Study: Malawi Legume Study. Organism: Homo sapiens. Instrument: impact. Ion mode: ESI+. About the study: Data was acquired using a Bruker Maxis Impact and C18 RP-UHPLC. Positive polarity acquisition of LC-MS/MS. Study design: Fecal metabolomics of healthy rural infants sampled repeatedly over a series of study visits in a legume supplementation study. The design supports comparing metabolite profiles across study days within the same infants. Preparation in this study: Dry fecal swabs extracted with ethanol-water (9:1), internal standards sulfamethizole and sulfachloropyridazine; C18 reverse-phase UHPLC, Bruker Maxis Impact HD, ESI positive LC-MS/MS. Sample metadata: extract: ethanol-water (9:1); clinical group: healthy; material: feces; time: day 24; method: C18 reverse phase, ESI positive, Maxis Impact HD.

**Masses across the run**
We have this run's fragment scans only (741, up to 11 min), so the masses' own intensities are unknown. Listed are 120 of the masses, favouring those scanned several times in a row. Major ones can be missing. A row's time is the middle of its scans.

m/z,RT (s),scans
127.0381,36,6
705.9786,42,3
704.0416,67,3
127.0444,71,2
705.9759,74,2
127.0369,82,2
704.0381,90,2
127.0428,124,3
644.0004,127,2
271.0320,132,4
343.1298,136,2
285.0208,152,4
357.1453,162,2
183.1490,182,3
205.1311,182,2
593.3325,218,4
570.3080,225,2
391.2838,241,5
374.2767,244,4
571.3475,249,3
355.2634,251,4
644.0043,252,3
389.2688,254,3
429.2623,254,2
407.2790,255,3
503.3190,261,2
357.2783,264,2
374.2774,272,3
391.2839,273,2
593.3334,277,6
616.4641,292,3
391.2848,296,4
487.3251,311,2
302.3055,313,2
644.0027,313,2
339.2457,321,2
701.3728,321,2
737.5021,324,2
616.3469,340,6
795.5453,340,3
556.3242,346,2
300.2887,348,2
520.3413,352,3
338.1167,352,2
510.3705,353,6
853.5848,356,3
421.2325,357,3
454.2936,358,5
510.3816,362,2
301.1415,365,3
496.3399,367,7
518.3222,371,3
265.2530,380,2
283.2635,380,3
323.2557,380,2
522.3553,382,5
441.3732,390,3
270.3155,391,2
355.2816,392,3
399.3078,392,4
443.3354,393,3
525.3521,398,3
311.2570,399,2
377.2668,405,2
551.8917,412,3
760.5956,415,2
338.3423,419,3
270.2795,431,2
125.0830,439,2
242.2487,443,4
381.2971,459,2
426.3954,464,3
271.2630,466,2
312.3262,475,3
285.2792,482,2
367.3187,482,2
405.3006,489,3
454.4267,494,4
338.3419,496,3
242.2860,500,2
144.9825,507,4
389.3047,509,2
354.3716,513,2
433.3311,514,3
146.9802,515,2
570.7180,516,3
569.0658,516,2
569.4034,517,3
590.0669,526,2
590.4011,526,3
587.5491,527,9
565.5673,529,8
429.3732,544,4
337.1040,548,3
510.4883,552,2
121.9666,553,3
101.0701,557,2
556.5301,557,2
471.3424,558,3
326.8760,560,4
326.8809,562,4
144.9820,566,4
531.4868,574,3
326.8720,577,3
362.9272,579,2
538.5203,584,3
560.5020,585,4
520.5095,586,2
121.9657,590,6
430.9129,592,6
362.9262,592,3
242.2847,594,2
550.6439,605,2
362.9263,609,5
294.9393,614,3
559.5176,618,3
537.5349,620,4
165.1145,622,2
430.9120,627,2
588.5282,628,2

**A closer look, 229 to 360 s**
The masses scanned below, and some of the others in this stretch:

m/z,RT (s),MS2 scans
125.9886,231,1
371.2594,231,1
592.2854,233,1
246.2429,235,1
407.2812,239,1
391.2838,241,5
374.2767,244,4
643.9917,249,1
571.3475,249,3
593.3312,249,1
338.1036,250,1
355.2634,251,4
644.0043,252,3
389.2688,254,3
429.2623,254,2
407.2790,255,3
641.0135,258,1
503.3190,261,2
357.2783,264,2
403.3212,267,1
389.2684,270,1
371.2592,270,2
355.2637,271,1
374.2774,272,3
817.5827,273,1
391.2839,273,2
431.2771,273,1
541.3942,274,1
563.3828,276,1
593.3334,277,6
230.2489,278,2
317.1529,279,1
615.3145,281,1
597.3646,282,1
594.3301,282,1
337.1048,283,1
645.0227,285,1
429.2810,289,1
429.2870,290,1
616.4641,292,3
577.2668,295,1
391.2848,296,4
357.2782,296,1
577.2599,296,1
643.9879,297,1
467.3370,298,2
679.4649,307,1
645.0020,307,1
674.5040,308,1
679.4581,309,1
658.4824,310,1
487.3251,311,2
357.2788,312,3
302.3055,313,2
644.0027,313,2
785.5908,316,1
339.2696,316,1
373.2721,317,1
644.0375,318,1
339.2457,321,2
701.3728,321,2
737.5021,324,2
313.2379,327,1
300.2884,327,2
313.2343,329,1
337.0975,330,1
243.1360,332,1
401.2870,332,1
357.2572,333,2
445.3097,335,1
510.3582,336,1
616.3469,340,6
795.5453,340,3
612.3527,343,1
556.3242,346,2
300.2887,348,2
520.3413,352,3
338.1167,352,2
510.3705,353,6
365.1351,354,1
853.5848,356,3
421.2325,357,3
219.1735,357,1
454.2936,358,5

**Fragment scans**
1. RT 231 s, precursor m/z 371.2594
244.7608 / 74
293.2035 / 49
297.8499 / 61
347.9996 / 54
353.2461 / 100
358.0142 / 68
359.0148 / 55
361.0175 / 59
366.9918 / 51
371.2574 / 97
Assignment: Tentative composition C24H35O3+. Much of the strong signal is not assigned to this ion.

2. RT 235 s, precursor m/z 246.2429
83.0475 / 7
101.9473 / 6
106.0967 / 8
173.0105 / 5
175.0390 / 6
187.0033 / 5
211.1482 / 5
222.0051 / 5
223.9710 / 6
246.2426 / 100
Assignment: Tentative composition C14H32NO2+. This scan alone may not settle the call.

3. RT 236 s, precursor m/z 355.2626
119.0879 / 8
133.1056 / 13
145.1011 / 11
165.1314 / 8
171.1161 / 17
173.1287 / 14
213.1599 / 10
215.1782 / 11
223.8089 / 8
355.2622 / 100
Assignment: Tentative composition C24H35O2+.

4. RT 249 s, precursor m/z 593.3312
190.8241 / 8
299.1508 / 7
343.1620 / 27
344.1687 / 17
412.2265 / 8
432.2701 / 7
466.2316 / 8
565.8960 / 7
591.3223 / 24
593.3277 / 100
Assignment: No confident match or formula.

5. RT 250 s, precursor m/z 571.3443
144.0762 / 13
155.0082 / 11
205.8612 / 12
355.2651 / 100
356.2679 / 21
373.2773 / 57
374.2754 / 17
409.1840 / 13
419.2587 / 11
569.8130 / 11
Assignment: Composition C30H51O10+; not identified further. This scan alone may not settle the call. Much of the strong signal is not assigned to this ion.

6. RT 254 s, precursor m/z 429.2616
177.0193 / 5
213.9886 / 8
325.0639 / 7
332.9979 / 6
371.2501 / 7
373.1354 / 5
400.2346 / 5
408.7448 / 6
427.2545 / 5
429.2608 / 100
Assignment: Tentative composition C24H38NaO5+. This scan alone may not settle the call.

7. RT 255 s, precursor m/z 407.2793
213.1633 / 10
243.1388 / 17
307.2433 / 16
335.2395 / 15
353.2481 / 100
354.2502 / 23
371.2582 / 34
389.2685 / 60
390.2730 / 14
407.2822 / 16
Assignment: Formula C24H38O5, ion [M+H]+. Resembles 3-alpha-7-beta-12-keto (CC(CCC(=O)O)C1CCC2C3C(O)CC4CC(O)CCC4(C)C3CC(=O)C12C) but not peak for peak; possibly an isomer. The isomer 7-Ketodeoxycholic acid (CC(CCC(=O)O)C1CCC2C3C(=O)CC4CC(O)CCC4(C)C3CC(O)C12C) fits about as well.
Peaks: m/z 213.1633 C16H21+ | m/z 307.2433 C23H31+ | m/z 335.2395 C24H31O+ | m/z 353.2481 C24H33O2+ (loss of 3 H2O) | m/z 371.2582 C24H35O3+ (loss of 2 H2O) | m/z 389.2685 C24H37O4+ (loss of H2O) | m/z 407.2822 C24H39O5+ precursor

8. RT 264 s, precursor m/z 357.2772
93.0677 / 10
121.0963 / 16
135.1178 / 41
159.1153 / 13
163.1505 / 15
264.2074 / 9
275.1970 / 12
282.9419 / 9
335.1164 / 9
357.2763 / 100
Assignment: Composition C24H37O2+; not identified further. This scan alone may not settle the call.

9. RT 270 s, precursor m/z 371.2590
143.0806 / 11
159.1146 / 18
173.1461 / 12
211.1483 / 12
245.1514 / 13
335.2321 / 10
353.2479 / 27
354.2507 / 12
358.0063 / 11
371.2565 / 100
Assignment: Composition C24H35O3+; not identified further.

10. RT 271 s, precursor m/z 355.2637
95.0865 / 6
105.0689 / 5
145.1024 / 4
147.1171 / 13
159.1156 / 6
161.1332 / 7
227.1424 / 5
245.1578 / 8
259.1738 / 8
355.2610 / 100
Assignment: Likely formula C24H38O4 ([M+H-2H2O]+, ion C24H35O2+).

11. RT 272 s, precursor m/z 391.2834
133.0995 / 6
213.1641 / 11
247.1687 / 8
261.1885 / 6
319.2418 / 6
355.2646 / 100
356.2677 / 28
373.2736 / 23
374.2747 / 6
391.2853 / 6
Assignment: Composition C24H39O4+; not identified further. This scan alone may not settle the call. Estimated probability 0.97.
Peaks: m/z 213.1641 C16H21+ | m/z 247.1687 C16H23O2+ | m/z 319.2418 C24H31+ | m/z 355.2646 C24H35O2+ (loss of 2 H2O) | m/z 373.2736 C24H37O3+ (loss of H2O) | m/z 391.2853 C24H39O4+ precursor

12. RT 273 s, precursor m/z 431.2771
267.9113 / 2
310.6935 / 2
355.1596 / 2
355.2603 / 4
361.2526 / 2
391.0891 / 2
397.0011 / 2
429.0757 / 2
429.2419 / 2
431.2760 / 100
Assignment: Tentative composition C24H40NaO5+.

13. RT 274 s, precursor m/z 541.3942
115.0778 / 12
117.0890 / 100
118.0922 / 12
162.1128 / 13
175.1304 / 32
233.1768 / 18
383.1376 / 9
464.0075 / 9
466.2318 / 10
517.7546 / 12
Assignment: Composition C27H57O10+; not identified further. Much of the strong signal is not assigned to this ion.

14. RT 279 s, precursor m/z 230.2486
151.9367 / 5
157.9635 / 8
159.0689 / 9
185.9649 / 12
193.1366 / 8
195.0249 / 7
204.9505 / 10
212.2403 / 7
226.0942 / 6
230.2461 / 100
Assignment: Tentative composition C14H32NO+. This scan alone may not settle the call.

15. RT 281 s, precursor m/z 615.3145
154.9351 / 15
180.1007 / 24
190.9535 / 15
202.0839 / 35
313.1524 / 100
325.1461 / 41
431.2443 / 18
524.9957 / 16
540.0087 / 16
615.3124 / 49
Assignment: Likely formula C33H44N4O6 ([M+Na]+, ion C33H44N4NaO6+). This scan alone may not settle the call. Estimated probability 0.71.
Chance of each structure for C33H44N4O6 [M+Na]+: Urobilinogen, CCC1=C(C)C(Cc2[nH]c(Cc3[nH]c(CC4NC(=O)C(C)=C4CC)c(C)c3CCC(=O)O)c(CCC(=O)O)c2C)NC1=O: 0.29 | none of these: 0.71

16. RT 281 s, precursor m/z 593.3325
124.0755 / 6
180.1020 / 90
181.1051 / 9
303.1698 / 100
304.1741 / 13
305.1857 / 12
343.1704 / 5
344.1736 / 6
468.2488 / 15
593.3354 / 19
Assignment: Appears at about the same time as scan 15, and together they fit one molecule, C33H44N4O6, as [M+Na]+ there and [M+H]+ here. Tentatively Urobilinogen, CCC1=C(C)C(Cc2[nH]c(Cc3[nH]c(CC4NC(=O)C(C)=C4CC)c(C)c3CCC(=O)O)c(CCC(=O)O)c2C)NC1=O (C33H44N4O6, [M+H]+). Estimated probability 0.69.
Chance of each structure for C33H44N4O6 [M+H]+: Urobilinogen, CCC1=C(C)C(Cc2[nH]c(Cc3[nH]c(CC4NC(=O)C(C)=C4CC)c(C)c3CCC(=O)O)c(CCC(=O)O)c2C)NC1=O: 0.69 | CCC1=C(C)C(Cc2[nH]c(Cc3[nH]c(CC4NC(=O)C(CC)=C4C)c(C)c3CCC(=O)O)c(CCC(=O)O)c2C)NC1=O: 0.06 | none of these: 0.25
Peaks: m/z 124.0755 C7H10NO+ | m/z 180.1020 C10H14NO2+ | m/z 303.1698 C17H23N2O3+ | m/z 305.1857 C17H25N2O3+ | m/z 343.1704 C24H23O2+ | m/z 468.2488 C26H34N3O5+ | m/z 593.3354 C33H45N4O6+ precursor

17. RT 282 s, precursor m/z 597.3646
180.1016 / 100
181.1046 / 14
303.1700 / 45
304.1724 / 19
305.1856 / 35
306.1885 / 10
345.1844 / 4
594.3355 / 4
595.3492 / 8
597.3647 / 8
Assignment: Tentatively Stercobilinogen, CCC1C(=O)NC(Cc2[nH]c(Cc3[nH]c(CC4NC(=O)C(C)C4CC)c(C)c3CCC(=O)O)c(CCC(=O)O)c2C)C1C (C33H48N4O6, [M+H]+). Estimated probability 0.55.
Chance of each structure for C33H48N4O6 [M+H]+: Stercobilinogen, CCC1C(=O)NC(Cc2[nH]c(Cc3[nH]c(CC4NC(=O)C(C)C4CC)c(C)c3CCC(=O)O)c(CCC(=O)O)c2C)C1C: 0.55 | none of these: 0.45
Peaks: m/z 180.1016 C10H14NO2+ | m/z 303.1700 C17H23N2O3+ | m/z 305.1856 C17H25N2O3+ | m/z 345.1844 C24H25O2+ | m/z 597.3647 C33H49N4O6+ precursor

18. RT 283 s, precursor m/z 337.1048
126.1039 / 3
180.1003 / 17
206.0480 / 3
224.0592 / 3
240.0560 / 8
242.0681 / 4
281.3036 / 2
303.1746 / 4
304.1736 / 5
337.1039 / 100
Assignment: Composition C18H18NaO5+; not identified further. This ion alone may not settle the call.

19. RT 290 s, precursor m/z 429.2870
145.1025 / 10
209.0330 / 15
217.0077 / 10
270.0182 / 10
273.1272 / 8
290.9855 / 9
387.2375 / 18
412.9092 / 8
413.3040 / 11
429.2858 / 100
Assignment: Mass differences fit C3H6 to 387.2375. By mass alone: 145.1025 C11H13+.

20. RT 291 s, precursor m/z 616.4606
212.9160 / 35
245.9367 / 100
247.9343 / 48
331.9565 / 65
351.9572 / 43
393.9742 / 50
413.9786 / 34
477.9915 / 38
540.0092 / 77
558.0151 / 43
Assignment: Composition C30H66NO11+; not identified further. This scan alone may not settle the call. Much of the strong signal is not assigned to this ion.

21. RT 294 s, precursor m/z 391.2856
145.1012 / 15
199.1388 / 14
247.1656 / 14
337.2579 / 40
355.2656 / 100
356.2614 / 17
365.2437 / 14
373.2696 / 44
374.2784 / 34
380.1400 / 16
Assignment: Composition C24H39O4+; not identified further.

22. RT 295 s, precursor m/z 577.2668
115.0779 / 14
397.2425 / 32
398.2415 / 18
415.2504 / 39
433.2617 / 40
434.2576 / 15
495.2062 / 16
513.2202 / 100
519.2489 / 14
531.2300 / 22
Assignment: No annotation.

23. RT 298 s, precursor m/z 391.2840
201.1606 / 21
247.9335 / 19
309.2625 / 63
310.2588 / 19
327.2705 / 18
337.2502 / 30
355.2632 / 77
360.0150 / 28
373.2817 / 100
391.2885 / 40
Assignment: Composition C24H39O4+; not identified further. Much of the strong signal is not assigned to this ion.

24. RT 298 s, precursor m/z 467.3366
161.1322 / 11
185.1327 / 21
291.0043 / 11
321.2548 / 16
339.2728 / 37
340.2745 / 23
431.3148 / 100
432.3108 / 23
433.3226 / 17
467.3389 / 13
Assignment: Tentative composition C27H47O6+. Estimated probability 0.59.
Chance of each structure for C27H46O6 [M+H]+: COCCOC(=O)CCC(C)C1CCC2C3C(O)CC4CC(O)CCC4(C)C3CC(O)C12C: 0.10 | none of these: 0.90
Peaks: m/z 161.1322 C12H17+ | m/z 185.1327 C14H17+ | m/z 431.3148 C27H43O4+ (loss of 2 H2O) | m/z 467.3389 C27H47O6+ precursor

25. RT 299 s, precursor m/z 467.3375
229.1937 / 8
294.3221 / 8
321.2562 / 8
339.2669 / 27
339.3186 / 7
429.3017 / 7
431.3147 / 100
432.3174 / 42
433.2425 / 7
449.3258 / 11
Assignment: Likely formula C27H46O6 ([M+H]+, ion C27H47O6+). Estimated probability 0.78.
Peaks: m/z 229.1937 C17H25+ | m/z 321.2562 C24H33+ | m/z 339.2669 C24H35O+ | m/z 431.3147 C27H43O4+ (loss of 2 H2O) | m/z 449.3258 C27H45O5+ (loss of H2O)

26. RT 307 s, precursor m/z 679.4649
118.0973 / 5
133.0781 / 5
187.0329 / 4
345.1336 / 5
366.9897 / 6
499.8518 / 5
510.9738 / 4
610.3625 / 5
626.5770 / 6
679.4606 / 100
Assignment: Tentative composition C33H68NaO12+. This ion alone may not settle the call.

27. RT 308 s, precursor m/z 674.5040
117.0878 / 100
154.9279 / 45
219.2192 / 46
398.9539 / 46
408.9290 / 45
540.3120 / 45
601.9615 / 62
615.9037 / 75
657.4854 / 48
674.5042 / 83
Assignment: Tentative composition C33H72NO12+. This scan alone may not settle the call. Much of the strong signal is not assigned to this ion.

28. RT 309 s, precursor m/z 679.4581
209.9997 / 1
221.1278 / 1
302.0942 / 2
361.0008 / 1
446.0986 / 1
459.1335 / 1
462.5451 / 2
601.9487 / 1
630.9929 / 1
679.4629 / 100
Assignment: Tentative composition C33H68NaO12+. This ion alone may not settle the call.

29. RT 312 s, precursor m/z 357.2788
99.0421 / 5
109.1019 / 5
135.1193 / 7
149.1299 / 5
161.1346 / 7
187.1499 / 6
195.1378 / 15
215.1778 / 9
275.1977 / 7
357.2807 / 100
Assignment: Tentative composition C24H37O2+.

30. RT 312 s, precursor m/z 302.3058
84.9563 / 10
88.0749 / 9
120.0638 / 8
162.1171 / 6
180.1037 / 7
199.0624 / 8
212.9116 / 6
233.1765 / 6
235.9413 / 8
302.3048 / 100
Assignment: Tentative composition C18H40NO2+.

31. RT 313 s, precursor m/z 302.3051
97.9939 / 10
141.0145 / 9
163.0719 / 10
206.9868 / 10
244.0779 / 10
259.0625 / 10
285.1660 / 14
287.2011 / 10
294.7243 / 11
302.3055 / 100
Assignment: Tentative composition C18H40NO2+.

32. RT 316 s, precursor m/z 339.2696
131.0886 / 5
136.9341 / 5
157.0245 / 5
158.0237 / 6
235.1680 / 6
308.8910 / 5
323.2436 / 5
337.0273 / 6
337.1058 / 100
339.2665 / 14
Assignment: Tentative composition C24H35O+. This scan alone may not settle the call. Much of the strong signal is not assigned to this ion.

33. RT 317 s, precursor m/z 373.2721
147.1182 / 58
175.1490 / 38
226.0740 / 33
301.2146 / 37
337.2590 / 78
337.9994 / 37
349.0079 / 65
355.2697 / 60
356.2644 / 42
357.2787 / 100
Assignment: By mass alone: 147.1182 C11H15+.

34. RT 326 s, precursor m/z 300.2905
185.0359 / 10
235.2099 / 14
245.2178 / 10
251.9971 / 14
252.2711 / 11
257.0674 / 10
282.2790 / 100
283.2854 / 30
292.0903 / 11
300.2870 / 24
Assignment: Likely formula C18H37NO2 ([M+H]+, ion C18H38NO2+). Estimated probability 0.82.
Peaks: m/z 282.2790 C18H36NO+ (loss of H2O) | m/z 300.2870 C18H38NO2+ precursor

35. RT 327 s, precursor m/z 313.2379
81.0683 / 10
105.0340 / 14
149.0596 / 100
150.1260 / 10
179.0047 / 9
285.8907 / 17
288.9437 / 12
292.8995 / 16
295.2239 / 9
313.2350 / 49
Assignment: Likely formula C18H32O4 ([M+H]+, ion C18H33O4+). Estimated probability 0.83.
Peaks: m/z 105.0340 C7H5O+ | m/z 149.0596 C9H9O2+ | m/z 313.2350 C18H33O4+ precursor

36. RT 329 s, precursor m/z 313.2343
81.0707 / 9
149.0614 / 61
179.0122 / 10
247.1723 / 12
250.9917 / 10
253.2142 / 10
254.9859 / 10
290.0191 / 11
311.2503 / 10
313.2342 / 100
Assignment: Mass differences fit C2H4O2 to 253.2142. By mass alone: 81.0707 C6H9+.

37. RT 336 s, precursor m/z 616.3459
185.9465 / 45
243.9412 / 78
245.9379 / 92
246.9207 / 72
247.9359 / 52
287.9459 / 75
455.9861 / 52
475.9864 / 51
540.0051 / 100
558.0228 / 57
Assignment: Tentative composition C27H55NO12P+. This scan alone may not settle the call. Much of the strong signal is not assigned to this ion.

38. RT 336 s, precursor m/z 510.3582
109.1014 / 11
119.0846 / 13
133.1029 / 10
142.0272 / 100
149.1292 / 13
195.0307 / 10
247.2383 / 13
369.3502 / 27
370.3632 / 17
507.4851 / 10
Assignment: By mass alone: 109.1014 C8H13+.

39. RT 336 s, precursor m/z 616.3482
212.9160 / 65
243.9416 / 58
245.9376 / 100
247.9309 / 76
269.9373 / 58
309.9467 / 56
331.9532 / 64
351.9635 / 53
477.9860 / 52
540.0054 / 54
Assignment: Tentative composition C27H55NO12P+. This scan alone may not settle the call. Much of the strong signal is not assigned to this ion.

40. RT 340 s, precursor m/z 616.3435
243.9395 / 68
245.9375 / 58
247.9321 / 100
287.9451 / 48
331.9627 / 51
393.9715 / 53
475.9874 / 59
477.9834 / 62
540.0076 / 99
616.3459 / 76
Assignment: Tentative composition C27H55NO12P+. This scan alone may not settle the call. Much of the strong signal is not assigned to this ion.

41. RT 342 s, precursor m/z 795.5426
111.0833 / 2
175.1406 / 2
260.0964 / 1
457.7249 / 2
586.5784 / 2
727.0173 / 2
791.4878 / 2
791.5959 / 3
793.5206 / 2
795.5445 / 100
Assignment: Tentative composition C39H80NaO14+. This ion alone may not settle the call.

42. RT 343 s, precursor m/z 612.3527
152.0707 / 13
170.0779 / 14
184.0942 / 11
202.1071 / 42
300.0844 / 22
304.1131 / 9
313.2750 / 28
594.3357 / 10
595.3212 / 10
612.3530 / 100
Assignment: Unknown.

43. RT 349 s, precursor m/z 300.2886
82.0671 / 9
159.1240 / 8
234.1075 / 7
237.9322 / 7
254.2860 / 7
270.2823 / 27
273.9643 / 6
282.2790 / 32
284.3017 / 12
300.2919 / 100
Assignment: Likely formula C18H37NO2 ([M+H]+, ion C18H38NO2+).

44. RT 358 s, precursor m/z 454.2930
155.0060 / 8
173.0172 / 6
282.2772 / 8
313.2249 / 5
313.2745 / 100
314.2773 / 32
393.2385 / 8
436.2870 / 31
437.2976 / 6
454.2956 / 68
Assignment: LPE 16:0, C21H44NO7P, [M+H]+; lysophosphatidylethanolamine by its class-specific fragments. Branching and the place of the chain on the backbone are not determined.
Peaks: m/z 282.2772 C18H36NO+ | m/z 313.2745 C19H37O3+ | m/z 393.2385 C19H38O6P+ (loss of C2H7NO) | m/z 454.2956 C21H45NO7P+ precursor

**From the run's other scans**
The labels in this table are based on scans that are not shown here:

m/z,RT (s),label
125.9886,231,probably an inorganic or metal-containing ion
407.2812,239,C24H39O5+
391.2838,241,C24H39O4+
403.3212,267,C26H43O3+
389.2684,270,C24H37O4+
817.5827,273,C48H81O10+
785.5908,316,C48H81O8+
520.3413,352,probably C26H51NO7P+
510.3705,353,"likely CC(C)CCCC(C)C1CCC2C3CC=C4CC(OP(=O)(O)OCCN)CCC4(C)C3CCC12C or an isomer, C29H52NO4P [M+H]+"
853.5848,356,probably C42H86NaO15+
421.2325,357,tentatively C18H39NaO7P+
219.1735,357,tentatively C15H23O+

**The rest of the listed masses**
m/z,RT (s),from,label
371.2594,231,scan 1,tentatively C24H35O3+ (the spectrum may be mixed)
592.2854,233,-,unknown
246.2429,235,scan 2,tentatively C14H32NO2+
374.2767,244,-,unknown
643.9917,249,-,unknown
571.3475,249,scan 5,probably C30H51O10+ (the spectrum may be mixed)
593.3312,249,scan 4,unknown
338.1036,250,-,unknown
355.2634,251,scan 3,tentatively C24H35O2+
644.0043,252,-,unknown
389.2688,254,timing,probably [M+H-H2O]+ of the molecule that gives 407.2790 (tentatively 3-alpha-7-beta-12-keto or an isomer)
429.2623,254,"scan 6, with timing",probably [M+Na]+ of the molecule that gives 407.2790 (tentatively 3-alpha-7-beta-12-keto or an isomer)
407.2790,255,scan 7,"tentatively 3-alpha-7-beta-12-keto or an isomer, C24H38O5 [M+H]+"
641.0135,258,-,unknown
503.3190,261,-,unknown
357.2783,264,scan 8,probably C24H37O2+
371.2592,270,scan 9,probably C24H35O3+
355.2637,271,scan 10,probably C24H38O4 [M+H-2H2O]+
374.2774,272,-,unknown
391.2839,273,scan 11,probably C24H39O4+
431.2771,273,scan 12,tentatively C24H40NaO5+
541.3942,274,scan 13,probably C27H57O10+ (the spectrum may be mixed)
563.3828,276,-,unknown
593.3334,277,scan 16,"tentatively Urobilinogen, C33H44N4O6 [M+H]+"
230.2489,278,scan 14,tentatively C14H32NO+
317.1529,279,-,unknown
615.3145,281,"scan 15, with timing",probably [M+Na]+ of the molecule that gives 593.3334 (tentatively Urobilinogen)
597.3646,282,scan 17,"tentatively Stercobilinogen, C33H48N4O6 [M+H]+"
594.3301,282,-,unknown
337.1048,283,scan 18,probably C18H18NaO5+
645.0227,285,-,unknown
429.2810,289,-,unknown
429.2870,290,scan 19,unknown
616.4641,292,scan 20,probably C30H66NO11+ (the spectrum may be mixed)
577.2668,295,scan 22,unknown
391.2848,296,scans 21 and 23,probably C24H39O4+
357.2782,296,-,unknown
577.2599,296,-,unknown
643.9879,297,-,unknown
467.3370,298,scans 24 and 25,probably C27H46O6 [M+H]+
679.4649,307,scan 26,tentatively C33H68NaO12+
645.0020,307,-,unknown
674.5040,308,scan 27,tentatively C33H72NO12+ (the spectrum may be mixed)
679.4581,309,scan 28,tentatively C33H68NaO12+
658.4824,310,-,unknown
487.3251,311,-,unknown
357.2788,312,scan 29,tentatively C24H37O2+
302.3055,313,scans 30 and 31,tentatively C18H40NO2+
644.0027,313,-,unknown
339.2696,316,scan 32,tentatively C24H35O+ (the spectrum may be mixed)
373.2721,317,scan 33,unknown
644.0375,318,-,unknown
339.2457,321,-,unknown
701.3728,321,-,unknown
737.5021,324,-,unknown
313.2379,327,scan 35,probably C18H32O4 [M+H]+
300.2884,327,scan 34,probably C18H37NO2 [M+H]+
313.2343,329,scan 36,unknown
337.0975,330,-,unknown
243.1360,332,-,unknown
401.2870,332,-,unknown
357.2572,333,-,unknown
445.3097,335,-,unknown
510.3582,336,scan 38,unknown
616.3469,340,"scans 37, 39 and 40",tentatively C27H55NO12P+ (the spectrum may be mixed)
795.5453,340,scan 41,tentatively C39H80NaO14+
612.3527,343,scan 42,unknown
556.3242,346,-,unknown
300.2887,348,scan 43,probably C18H37NO2 [M+H]+
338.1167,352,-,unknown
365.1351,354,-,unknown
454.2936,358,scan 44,"LPE 16:0, C21H44NO7P [M+H]+"

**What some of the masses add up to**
- At 255 s, 3 masses probably come from one molecule, tentatively 3-alpha-7-beta-12-keto or an isomer (C24H38O5): 407.2790 [M+H]+, 429.2623 [M+Na]+ and 389.2688 [M+H-H2O]+.
- At 277 s, 2 masses probably come from one molecule, tentatively Urobilinogen (C33H44N4O6): 593.3334 [M+H]+ and 615.3145 [M+Na]+.